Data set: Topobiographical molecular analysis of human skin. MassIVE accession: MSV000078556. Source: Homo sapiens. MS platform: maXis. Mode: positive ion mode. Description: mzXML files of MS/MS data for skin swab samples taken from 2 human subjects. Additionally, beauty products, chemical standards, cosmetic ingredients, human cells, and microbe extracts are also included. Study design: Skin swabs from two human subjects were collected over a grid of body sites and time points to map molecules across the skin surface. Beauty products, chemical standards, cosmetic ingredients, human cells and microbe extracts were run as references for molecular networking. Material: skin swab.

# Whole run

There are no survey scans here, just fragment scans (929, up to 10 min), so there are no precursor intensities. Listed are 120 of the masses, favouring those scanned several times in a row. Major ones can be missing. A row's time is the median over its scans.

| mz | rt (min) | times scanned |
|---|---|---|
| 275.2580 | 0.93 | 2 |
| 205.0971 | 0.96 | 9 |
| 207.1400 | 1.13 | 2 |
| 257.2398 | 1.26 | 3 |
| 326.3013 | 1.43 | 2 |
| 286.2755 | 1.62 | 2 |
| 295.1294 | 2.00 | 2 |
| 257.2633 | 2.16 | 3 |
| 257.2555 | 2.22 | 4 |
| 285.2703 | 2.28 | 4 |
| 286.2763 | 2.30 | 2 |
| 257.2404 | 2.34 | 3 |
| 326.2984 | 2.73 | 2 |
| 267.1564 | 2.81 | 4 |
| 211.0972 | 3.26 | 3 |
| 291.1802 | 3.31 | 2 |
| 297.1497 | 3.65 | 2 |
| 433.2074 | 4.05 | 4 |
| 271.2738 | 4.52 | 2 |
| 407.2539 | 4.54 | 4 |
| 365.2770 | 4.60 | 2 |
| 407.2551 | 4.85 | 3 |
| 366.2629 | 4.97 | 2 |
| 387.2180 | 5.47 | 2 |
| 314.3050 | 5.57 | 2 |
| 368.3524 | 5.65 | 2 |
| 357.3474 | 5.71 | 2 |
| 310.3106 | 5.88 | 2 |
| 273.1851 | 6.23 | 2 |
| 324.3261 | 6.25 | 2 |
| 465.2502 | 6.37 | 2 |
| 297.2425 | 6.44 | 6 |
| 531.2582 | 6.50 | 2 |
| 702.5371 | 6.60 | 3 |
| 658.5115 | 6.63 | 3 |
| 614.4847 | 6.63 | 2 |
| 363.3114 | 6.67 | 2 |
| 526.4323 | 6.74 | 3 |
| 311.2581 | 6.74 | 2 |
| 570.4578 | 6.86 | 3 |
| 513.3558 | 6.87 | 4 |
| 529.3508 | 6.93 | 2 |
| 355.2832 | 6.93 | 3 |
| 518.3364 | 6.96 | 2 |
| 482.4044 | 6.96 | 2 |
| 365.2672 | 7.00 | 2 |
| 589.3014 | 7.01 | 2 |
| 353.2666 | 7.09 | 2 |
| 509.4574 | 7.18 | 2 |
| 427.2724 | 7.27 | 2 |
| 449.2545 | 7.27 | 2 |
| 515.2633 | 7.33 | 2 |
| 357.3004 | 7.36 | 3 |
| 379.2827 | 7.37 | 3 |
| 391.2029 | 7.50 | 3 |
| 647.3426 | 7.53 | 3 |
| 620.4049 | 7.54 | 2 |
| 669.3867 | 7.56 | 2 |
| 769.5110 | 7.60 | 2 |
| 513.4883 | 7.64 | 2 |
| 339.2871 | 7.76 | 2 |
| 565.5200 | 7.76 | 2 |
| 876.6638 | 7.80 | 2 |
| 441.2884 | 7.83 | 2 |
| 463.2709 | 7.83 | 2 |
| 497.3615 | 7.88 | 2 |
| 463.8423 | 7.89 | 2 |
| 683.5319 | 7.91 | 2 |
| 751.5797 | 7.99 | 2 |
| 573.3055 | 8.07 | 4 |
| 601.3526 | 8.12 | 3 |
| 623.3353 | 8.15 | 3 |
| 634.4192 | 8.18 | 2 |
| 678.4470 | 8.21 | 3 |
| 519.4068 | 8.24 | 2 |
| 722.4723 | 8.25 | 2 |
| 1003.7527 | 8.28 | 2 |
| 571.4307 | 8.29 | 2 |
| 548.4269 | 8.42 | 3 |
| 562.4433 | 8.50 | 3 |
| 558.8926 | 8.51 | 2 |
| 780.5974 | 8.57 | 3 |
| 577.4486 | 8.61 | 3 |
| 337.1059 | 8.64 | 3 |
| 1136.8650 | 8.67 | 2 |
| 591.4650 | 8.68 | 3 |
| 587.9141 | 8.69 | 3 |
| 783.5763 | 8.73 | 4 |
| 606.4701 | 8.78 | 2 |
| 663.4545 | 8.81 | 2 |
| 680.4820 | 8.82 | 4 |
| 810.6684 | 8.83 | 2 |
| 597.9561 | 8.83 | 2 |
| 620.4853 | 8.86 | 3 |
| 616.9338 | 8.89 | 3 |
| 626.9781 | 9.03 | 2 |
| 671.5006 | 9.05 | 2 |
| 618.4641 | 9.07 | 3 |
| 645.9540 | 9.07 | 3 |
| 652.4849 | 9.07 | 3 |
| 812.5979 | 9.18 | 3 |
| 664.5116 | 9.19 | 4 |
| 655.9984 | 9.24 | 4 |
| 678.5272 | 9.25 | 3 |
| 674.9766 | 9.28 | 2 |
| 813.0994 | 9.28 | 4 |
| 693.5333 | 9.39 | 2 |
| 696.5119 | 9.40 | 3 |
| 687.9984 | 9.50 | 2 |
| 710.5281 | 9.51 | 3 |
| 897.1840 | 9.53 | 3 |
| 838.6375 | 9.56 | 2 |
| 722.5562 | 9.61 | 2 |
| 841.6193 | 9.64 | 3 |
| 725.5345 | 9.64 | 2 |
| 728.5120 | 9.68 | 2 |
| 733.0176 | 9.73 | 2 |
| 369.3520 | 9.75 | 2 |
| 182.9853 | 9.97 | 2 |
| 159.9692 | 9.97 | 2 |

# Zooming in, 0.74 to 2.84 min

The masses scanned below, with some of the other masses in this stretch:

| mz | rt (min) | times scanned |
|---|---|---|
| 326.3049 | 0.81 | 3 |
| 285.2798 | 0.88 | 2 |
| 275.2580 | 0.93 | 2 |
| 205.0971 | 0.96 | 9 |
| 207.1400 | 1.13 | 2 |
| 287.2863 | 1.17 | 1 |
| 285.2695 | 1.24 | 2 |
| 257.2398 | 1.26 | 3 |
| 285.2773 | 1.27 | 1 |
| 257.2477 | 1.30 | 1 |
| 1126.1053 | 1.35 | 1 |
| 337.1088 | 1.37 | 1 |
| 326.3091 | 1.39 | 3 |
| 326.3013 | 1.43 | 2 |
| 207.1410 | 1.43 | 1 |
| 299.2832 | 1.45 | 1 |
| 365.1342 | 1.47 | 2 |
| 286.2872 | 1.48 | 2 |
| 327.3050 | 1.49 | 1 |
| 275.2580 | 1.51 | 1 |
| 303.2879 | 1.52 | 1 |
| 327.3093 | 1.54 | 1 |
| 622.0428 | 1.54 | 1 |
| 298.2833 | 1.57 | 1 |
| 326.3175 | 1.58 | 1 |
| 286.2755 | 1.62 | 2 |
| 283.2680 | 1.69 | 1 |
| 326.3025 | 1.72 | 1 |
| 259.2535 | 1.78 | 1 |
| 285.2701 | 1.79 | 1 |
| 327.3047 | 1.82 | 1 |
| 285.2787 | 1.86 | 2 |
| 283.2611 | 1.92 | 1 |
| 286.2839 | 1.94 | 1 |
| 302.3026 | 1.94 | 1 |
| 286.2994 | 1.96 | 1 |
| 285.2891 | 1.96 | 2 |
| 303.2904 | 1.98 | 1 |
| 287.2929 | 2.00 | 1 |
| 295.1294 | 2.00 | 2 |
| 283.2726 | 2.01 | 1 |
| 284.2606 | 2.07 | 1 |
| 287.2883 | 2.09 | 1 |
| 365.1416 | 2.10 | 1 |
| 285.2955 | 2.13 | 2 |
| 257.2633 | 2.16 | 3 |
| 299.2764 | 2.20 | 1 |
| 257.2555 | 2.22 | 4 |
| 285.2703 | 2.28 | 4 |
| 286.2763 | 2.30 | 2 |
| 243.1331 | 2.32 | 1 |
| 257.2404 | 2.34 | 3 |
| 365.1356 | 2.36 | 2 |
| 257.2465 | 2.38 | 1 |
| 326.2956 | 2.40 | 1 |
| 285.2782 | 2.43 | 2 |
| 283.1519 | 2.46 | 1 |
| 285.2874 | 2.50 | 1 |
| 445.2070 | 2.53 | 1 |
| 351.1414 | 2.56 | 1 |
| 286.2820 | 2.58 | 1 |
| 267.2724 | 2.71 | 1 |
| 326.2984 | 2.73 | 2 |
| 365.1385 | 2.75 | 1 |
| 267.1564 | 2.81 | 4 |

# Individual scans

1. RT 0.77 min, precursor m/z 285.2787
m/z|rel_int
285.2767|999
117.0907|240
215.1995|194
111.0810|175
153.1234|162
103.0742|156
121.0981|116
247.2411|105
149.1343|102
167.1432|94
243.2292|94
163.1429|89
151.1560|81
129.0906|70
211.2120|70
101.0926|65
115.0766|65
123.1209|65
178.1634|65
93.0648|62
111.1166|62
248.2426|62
The ion is C18H37O2+.

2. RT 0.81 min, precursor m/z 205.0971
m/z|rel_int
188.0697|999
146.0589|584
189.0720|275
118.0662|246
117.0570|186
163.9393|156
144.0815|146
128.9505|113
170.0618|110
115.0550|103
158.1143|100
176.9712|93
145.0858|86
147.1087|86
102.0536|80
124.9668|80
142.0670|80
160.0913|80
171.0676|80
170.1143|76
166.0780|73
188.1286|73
Likely Tryptophan, NC(Cc1c[nH]c2ccccc12)C(=O)O (C11H12N2O2, [M+H]+). (p = 0.85). Class: Indoles and derivatives.
Chance of each structure for C11H12N2O2 [M+H]+: Tryptophan, NC(Cc1c[nH]c2ccccc12)C(=O)O (85%); none of these (15%)
Peak assignments: 188.0697: C11H10NO2+ loss of NH3; 146.0589: C9H8NO+ loss of C2H5NO; 144.0815: C10H10N+ loss of CH3NO2; 118.0662: C8H8N+ (piece *c1c[nH]c2ccccc12); 115.0550: C9H7+ loss of C2H6N2O2; 102.0536: C4H8NO2+

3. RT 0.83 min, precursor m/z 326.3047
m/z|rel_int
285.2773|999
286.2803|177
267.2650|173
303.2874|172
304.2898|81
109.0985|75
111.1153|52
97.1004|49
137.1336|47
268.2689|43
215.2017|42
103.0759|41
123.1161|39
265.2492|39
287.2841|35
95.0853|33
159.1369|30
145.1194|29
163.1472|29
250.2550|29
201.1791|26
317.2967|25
The ion is C20H40NO2+. A better scan would help confirm this. (p = 0.93).
Peak assignments: 285.2773: C18H37O2+ loss of C2H3N; 267.2650: C18H35O+ loss of C2H5NO; 215.2017: C13H27O2+; 137.1336: C10H17+; 111.1153: C8H15+; 103.0759: C5H11O2+; 97.1004: C7H13+

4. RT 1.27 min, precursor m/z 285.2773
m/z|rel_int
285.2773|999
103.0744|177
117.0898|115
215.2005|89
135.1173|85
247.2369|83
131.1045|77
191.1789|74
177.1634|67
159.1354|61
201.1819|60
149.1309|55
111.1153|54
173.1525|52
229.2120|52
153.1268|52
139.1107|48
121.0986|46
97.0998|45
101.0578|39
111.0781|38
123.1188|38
Tentative composition C18H37O2+. (p = 0.78). Class: Fatty Acyls.
Peak assignments: 285.2773: precursor; 215.2005: C13H27O2+ loss of C5H10; 201.1819: C12H25O2+ loss of C6H12; 173.1525: C10H21O2+; 159.1354: C9H19O2+; 153.1268: C10H17O+; 149.1309: C11H17+; 139.1107: C9H15O+; 135.1173: C10H15+; 131.1045: C7H15O2+; 121.0986: C9H13+; 117.0898: C6H13O2+; 111.1153: C8H15+; 111.0781: C7H11O+; 103.0744: C5H11O2+; 101.0578: C5H9O2+; 97.0998: C7H13+

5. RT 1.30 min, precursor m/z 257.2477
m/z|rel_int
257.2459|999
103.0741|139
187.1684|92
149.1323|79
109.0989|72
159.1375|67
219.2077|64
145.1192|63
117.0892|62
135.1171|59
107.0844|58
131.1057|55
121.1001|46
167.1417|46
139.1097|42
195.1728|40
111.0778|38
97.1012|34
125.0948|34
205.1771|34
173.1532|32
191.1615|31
Tentative composition C16H33O2+. (p = 0.80).
Chance of each structure for C16H32O2 [M+H]+: Methyl pentadecanoate, CCCCCCCCCCCCCCC(=O)OC (12%); none of these (88%)
Peak assignments: 257.2459: precursor; 195.1728: C13H23O+; 187.1684: C11H23O2+ loss of C5H10; 173.1532: C10H21O2+ loss of C6H12; 159.1375: C9H19O2+ loss of C7H14; 139.1097: C9H15O+; 135.1171: C10H15+; 131.1057: C7H15O2+; 125.0948: C8H13O+; 121.1001: C9H13+; 117.0892: C6H13O2+; 109.0989: C8H13+; 107.0844: C8H11+; 103.0741: C5H11O2+; 97.1012: C7H13+

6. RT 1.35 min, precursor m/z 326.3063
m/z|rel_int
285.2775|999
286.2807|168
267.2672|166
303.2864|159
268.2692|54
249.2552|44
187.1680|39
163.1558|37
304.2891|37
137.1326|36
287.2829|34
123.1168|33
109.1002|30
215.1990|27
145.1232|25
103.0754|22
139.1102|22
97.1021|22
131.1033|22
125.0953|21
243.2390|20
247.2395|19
Tentative composition C20H40NO2+. (p = 0.69).
Peak assignments: 285.2775: C18H37O2+ loss of C2H3N; 267.2672: C18H35O+ loss of C2H5NO; 249.2552: C18H33+ loss of C2H7NO2

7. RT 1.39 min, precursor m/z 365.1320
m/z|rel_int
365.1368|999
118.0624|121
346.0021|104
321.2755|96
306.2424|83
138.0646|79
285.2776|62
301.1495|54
The ion is C20H22NaO5+. This ion alone may not settle the call.

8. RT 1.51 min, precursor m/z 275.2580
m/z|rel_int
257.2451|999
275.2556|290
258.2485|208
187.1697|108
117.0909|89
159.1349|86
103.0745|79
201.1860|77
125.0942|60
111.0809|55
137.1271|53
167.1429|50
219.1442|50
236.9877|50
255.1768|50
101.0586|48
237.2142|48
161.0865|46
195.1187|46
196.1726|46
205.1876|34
C16H35O3+; most likely C16H34O3 as [M+H]+. No structure assigned. (p = 0.71).
Peak assignments: 275.2556: precursor; 257.2451: C16H33O2+ loss of H2O; 201.1860: C12H25O2+ loss of C4H10O; 187.1697: C11H23O2+ loss of C5H12O; 125.0942: C8H13O+; 117.0909: C6H13O2+; 111.0809: C7H11O+; 103.0745: C5H11O2+; 101.0586: C5H9O2+

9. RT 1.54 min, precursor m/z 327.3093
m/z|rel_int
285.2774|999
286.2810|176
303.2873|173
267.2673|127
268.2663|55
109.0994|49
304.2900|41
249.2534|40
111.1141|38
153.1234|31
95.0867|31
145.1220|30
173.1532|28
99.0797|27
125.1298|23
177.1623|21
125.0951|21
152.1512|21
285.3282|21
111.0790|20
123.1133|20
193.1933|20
Tentative composition C20H40NO2+. What was isolated is the M+1 isotope of that ion. (p = 0.88)

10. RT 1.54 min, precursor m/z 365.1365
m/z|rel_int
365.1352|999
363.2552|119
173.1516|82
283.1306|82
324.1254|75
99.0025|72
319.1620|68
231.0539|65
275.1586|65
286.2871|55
The ion is C20H22NaO5+. This ion alone may not settle the call.

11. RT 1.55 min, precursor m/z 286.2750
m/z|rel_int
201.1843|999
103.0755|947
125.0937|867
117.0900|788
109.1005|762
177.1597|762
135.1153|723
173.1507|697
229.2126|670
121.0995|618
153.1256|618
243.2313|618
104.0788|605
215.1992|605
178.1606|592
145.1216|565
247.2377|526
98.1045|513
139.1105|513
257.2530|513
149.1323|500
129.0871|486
Tentative composition C17H36NO2+. A better scan would help confirm this. (p = 0.61).
Peak assignments: 243.2313: C15H31O2+ loss of C2H5N; 229.2126: C14H29O2+ loss of C3H7N; 215.1992: C13H27O2+ loss of C4H9N; 201.1843: C12H25O2+ loss of C5H11N; 173.1507: C10H21O2+; 153.1256: C10H17O+; 149.1323: C11H17+; 145.1216: C8H17O2+; 139.1105: C9H15O+; 135.1153: C10H15+; 125.0937: C8H13O+; 121.0995: C9H13+; 117.0900: C6H13O2+; 109.1005: C8H13+; 103.0755: C5H11O2+

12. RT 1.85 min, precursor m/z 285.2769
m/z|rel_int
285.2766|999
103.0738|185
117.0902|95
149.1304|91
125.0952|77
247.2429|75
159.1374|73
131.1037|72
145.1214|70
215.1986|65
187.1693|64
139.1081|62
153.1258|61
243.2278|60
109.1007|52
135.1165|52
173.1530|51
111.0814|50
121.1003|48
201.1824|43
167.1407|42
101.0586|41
Tentative composition C18H37O2+. (p = 0.63).
Peak assignments: 285.2766: precursor; 243.2278: C15H31O2+ loss of C3H6; 215.1986: C13H27O2+ loss of C5H10; 201.1824: C12H25O2+ loss of C6H12; 187.1693: C11H23O2+ loss of C7H14; 173.1530: C10H21O2+; 159.1374: C9H19O2+; 153.1258: C10H17O+; 149.1304: C11H17+; 145.1214: C8H17O2+; 135.1165: C10H15+; 125.0952: C8H13O+; 121.1003: C9H13+; 117.0902: C6H13O2+; 111.0814: C7H11O+; 109.1007: C8H13+; 103.0738: C5H11O2+; 101.0586: C5H9O2+

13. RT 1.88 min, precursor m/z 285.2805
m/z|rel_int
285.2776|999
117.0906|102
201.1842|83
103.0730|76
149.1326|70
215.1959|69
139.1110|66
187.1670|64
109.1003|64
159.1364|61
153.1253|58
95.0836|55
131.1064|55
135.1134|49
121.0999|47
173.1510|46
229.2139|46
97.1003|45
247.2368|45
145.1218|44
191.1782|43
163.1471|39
Tentative composition C18H37O2+. (p = 0.63).
Peak assignments: 285.2776: precursor; 229.2139: C14H29O2+ loss of C4H8; 201.1842: C12H25O2+ loss of C6H12; 187.1670: C11H23O2+ loss of C7H14; 173.1510: C10H21O2+; 159.1364: C9H19O2+; 153.1253: C10H17O+; 149.1326: C11H17+; 145.1218: C8H17O2+; 139.1110: C9H15O+; 131.1064: C7H15O2+; 121.0999: C9H13+; 117.0906: C6H13O2+; 109.1003: C8H13+; 103.0730: C5H11O2+; 97.1003: C7H13+; 95.0836: C7H11+

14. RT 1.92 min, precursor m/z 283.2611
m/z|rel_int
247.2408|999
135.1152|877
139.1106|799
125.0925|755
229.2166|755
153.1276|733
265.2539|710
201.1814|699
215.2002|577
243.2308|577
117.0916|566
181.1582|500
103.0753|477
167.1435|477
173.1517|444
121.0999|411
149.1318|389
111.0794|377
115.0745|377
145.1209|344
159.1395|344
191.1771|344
Tentative composition C18H35O2+. (p = 0.89).
Peak assignments: 265.2539: C18H33O+ loss of H2O; 247.2408: C18H31+ loss of 2 H2O; 243.2308: C15H31O2+ loss of C3H4; 229.2166: C14H29O2+ loss of C4H6; 215.2002: C13H27O2+ loss of C5H8; 201.1814: C12H25O2+ loss of C6H10; 181.1582: C12H21O+; 173.1517: C10H21O2+; 167.1435: C11H19O+; 153.1276: C10H17O+; 149.1318: C11H17+; 145.1209: C8H17O2+; 139.1106: C9H15O+; 135.1152: C10H15+; 121.0999: C9H13+; 117.0916: C6H13O2+; 115.0745: C6H11O2+; 111.0794: C7H11O+; 103.0753: C5H11O2+

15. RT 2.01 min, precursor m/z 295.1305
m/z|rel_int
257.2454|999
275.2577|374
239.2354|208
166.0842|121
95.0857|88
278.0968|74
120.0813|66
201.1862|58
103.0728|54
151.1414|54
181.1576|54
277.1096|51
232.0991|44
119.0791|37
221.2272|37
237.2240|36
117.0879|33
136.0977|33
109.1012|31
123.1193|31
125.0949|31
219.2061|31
Tentative composition C14H19N2O5+. A better scan would help confirm this. Much of the strong signal is not assigned to this ion.

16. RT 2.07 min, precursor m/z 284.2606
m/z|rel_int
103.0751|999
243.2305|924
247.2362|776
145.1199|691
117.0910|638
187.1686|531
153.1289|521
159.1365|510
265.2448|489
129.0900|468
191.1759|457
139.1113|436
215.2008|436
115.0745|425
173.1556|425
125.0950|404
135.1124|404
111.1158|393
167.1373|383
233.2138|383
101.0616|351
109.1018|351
Tentative composition C17H34NO2+. A better scan would help confirm this. (p = 0.57).
Peak assignments: 243.2305: C15H31O2+ loss of C2H3N; 215.2008: C13H27O2+ loss of C4H7N; 187.1686: C11H23O2+ loss of C6H11N; 159.1365: C9H19O2+; 145.1199: C8H17O2+; 139.1113: C9H15O+; 129.0900: C7H13O2+; 125.0950: C8H13O+; 117.0910: C6H13O2+; 115.0745: C6H11O2+; 111.1158: C8H15+; 109.1018: C8H13+; 103.0751: C5H11O2+

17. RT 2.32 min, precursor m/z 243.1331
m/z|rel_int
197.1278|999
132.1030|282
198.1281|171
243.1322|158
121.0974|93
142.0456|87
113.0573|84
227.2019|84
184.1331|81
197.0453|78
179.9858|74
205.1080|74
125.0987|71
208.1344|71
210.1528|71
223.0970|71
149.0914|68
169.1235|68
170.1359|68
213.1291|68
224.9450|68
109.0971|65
Tentative composition C11H19N2O4+. (p = 0.54).
Chance of each structure for C11H18N2O4 [M+H]+: Pyroglutamylleucine, CC(C)CC(NC(=O)C1CCC(=O)N1)C(=O)O (19%); none of these (81%)
Peak assignments: 243.1322: precursor; 197.1278: C10H17N2O2+ loss of CH2O2; 184.1331: C10H18NO2+ loss of CHNO2; 149.0914: C5H13N2O3+ loss of C6H6O; 132.1030: C6H14NO2+; 121.0974: C4H13N2O2+; 113.0573: C6H9O2+

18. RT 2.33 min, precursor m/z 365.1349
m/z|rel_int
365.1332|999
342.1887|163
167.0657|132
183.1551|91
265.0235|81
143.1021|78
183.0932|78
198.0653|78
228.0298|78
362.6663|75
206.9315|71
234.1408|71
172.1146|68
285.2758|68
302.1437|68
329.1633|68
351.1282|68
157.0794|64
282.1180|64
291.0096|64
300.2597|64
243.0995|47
The ion is C20H22NaO5+. This ion alone may not settle the call.

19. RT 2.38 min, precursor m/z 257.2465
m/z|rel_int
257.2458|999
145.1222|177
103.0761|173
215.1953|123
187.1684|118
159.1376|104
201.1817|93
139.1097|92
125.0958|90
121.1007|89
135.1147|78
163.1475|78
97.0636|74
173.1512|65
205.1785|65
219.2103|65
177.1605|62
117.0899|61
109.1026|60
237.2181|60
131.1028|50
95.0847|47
The ion is C16H33O2+. (p = 0.97). Class: Fatty Acyls.
Peak assignments: 257.2458: precursor; 201.1817: C12H25O2+ loss of C4H8; 187.1684: C11H23O2+ loss of C5H10; 173.1512: C10H21O2+ loss of C6H12; 159.1376: C9H19O2+ loss of C7H14; 145.1222: C8H17O2+; 139.1097: C9H15O+; 135.1147: C10H15+; 125.0958: C8H13O+; 121.1007: C9H13+; 117.0899: C6H13O2+; 103.0761: C5H11O2+; 97.0636: C6H9O+; 95.0847: C7H11+

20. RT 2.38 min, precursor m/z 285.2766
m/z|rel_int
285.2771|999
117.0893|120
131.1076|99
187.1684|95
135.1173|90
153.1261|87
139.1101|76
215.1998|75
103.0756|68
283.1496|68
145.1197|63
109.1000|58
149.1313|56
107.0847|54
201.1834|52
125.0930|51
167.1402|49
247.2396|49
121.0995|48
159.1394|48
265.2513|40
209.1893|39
Tentative composition C18H37O2+. (p = 0.69).
Peak assignments: 285.2771: precursor; 215.1998: C13H27O2+ loss of C5H10; 201.1834: C12H25O2+ loss of C6H12; 187.1684: C11H23O2+ loss of C7H14; 153.1261: C10H17O+; 149.1313: C11H17+; 145.1197: C8H17O2+; 139.1101: C9H15O+; 135.1173: C10H15+; 131.1076: C7H15O2+; 121.0995: C9H13+; 117.0893: C6H13O2+; 109.1000: C8H13+; 107.0847: C8H11+; 103.0756: C5H11O2+

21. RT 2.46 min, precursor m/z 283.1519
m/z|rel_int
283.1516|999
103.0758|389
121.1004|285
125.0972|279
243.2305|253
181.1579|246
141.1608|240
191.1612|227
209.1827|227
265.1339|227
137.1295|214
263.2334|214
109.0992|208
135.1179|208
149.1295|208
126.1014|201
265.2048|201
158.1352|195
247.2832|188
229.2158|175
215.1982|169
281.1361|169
Tentative composition C15H23O5+. A better scan would help confirm this. Much of the strong signal is not assigned to this ion.

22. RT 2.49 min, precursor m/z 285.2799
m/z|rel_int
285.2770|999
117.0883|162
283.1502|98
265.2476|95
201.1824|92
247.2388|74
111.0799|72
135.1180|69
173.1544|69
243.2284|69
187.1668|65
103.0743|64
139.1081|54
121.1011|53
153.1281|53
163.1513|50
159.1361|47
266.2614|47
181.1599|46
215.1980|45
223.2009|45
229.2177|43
Tentative composition C18H37O2+.

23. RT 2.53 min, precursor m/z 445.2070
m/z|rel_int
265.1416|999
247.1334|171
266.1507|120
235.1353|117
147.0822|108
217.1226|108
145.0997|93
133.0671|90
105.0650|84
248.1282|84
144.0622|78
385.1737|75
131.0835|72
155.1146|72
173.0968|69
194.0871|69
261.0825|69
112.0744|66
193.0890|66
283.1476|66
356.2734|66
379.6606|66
[M+H]+ of C21H32O10; a weak lead is dihydrophaseic acid 4-O-glucoside, CC(C=CC1(O)C2(C)COC1(C)CC(OC1OC(CO)C(O)C(O)C1O)C2)=CC(=O)O or something close to it. (p = 0.55).
Peak assignments: 265.1416: C15H21O4+; 261.0825: C7H17O10+; 247.1334: C15H19O3+; 217.1226: C14H17O2+; 173.0968: C12H13O+; 145.0997: C11H13+; 131.0835: C10H11+

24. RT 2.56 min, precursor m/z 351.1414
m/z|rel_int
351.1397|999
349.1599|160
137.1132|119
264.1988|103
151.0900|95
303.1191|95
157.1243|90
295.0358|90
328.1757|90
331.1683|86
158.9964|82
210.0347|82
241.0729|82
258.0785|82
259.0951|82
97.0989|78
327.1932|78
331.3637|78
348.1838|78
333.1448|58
Tentative composition C16H24NaO7+. This ion alone may not settle the call.

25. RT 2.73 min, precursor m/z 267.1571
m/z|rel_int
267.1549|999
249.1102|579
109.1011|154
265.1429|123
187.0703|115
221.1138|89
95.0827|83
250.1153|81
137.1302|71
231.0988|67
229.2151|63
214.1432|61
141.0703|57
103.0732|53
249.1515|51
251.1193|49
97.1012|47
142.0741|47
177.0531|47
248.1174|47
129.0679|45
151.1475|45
Tentative composition C15H23O4+. A better scan would help confirm this.

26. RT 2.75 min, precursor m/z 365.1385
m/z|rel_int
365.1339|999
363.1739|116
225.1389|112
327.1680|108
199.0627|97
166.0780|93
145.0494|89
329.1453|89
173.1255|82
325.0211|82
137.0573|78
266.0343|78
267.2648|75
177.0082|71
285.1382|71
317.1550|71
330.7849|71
Tentative composition C20H22NaO5+. This ion alone may not settle the call.

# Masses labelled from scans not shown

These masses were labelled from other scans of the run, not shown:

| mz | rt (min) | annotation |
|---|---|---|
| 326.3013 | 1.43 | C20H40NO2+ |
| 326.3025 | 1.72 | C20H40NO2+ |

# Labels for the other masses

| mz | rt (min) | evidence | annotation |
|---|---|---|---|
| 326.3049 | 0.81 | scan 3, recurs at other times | probably C20H40NO2+ (perhaps background, or a peak's tail) |
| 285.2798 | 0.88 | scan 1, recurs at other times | probably C18H37O2+ (perhaps background, or a peak's tail) |
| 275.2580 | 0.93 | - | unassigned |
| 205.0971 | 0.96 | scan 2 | likely Tryptophan, C11H12N2O2 [M+H]+ |
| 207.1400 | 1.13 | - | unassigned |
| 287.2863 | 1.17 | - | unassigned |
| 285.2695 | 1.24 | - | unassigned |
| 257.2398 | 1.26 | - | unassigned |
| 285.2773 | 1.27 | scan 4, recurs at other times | tentatively C18H37O2+ (perhaps background, or a peak's tail) |
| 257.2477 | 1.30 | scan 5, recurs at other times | tentatively C16H33O2+ (perhaps background, or a peak's tail) |
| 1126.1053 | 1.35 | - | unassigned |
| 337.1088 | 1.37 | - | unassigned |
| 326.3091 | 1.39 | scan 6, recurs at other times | tentatively C20H40NO2+ (perhaps background, or a peak's tail) |
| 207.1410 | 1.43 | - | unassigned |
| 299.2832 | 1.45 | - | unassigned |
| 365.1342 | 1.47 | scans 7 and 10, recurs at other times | probably C20H22NaO5+ (perhaps background, or a peak's tail) |
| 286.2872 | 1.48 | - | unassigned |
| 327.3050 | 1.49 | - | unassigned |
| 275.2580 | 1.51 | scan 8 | probably C16H34O3 [M+H]+ |
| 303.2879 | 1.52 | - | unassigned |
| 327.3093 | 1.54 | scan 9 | perhaps an isotope peak of C20H40NO2+ |
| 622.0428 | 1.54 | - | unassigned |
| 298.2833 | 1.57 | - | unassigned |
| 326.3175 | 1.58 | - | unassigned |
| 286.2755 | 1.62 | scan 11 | tentatively C17H36NO2+ |
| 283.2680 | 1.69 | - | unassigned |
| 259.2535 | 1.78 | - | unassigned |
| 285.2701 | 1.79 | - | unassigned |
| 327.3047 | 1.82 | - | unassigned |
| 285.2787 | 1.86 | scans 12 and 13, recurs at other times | tentatively C18H37O2+ (perhaps background, or a peak's tail) |
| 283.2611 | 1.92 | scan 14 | tentatively C18H35O2+ |
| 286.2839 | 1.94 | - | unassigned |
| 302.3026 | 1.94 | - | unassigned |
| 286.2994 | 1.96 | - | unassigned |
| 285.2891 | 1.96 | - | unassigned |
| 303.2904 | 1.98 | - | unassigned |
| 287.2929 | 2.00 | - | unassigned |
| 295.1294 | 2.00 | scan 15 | tentatively C14H19N2O5+ (the spectrum may be mixed) |
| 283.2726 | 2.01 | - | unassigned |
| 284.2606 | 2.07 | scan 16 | tentatively C17H34NO2+ |
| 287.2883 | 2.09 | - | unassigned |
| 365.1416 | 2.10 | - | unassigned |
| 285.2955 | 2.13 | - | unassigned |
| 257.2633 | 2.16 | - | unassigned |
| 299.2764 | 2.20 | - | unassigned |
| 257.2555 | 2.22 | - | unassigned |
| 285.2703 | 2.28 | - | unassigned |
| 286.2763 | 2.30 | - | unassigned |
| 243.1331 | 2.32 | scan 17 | tentatively C11H19N2O4+ |
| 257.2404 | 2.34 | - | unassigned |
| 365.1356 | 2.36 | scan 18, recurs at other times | probably C20H22NaO5+ (perhaps background, or a peak's tail) |
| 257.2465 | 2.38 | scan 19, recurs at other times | C16H33O2+ (perhaps background, or a peak's tail) |
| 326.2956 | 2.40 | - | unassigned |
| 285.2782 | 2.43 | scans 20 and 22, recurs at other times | tentatively C18H37O2+ (perhaps background, or a peak's tail) |
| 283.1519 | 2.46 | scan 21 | tentatively C15H23O5+ (the spectrum may be mixed) |
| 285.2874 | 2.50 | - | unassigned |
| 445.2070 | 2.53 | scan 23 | tentatively dihydrophaseic acid 4-O-glucoside or an isomer, C21H32O10 [M+H]+ |
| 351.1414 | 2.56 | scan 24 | tentatively C16H24NaO7+ |
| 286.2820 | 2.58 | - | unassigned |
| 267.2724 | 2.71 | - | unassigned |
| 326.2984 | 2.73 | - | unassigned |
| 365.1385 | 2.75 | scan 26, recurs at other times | tentatively C20H22NaO5+ (perhaps background, or a peak's tail) |
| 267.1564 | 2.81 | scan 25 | tentatively C15H23O4+ |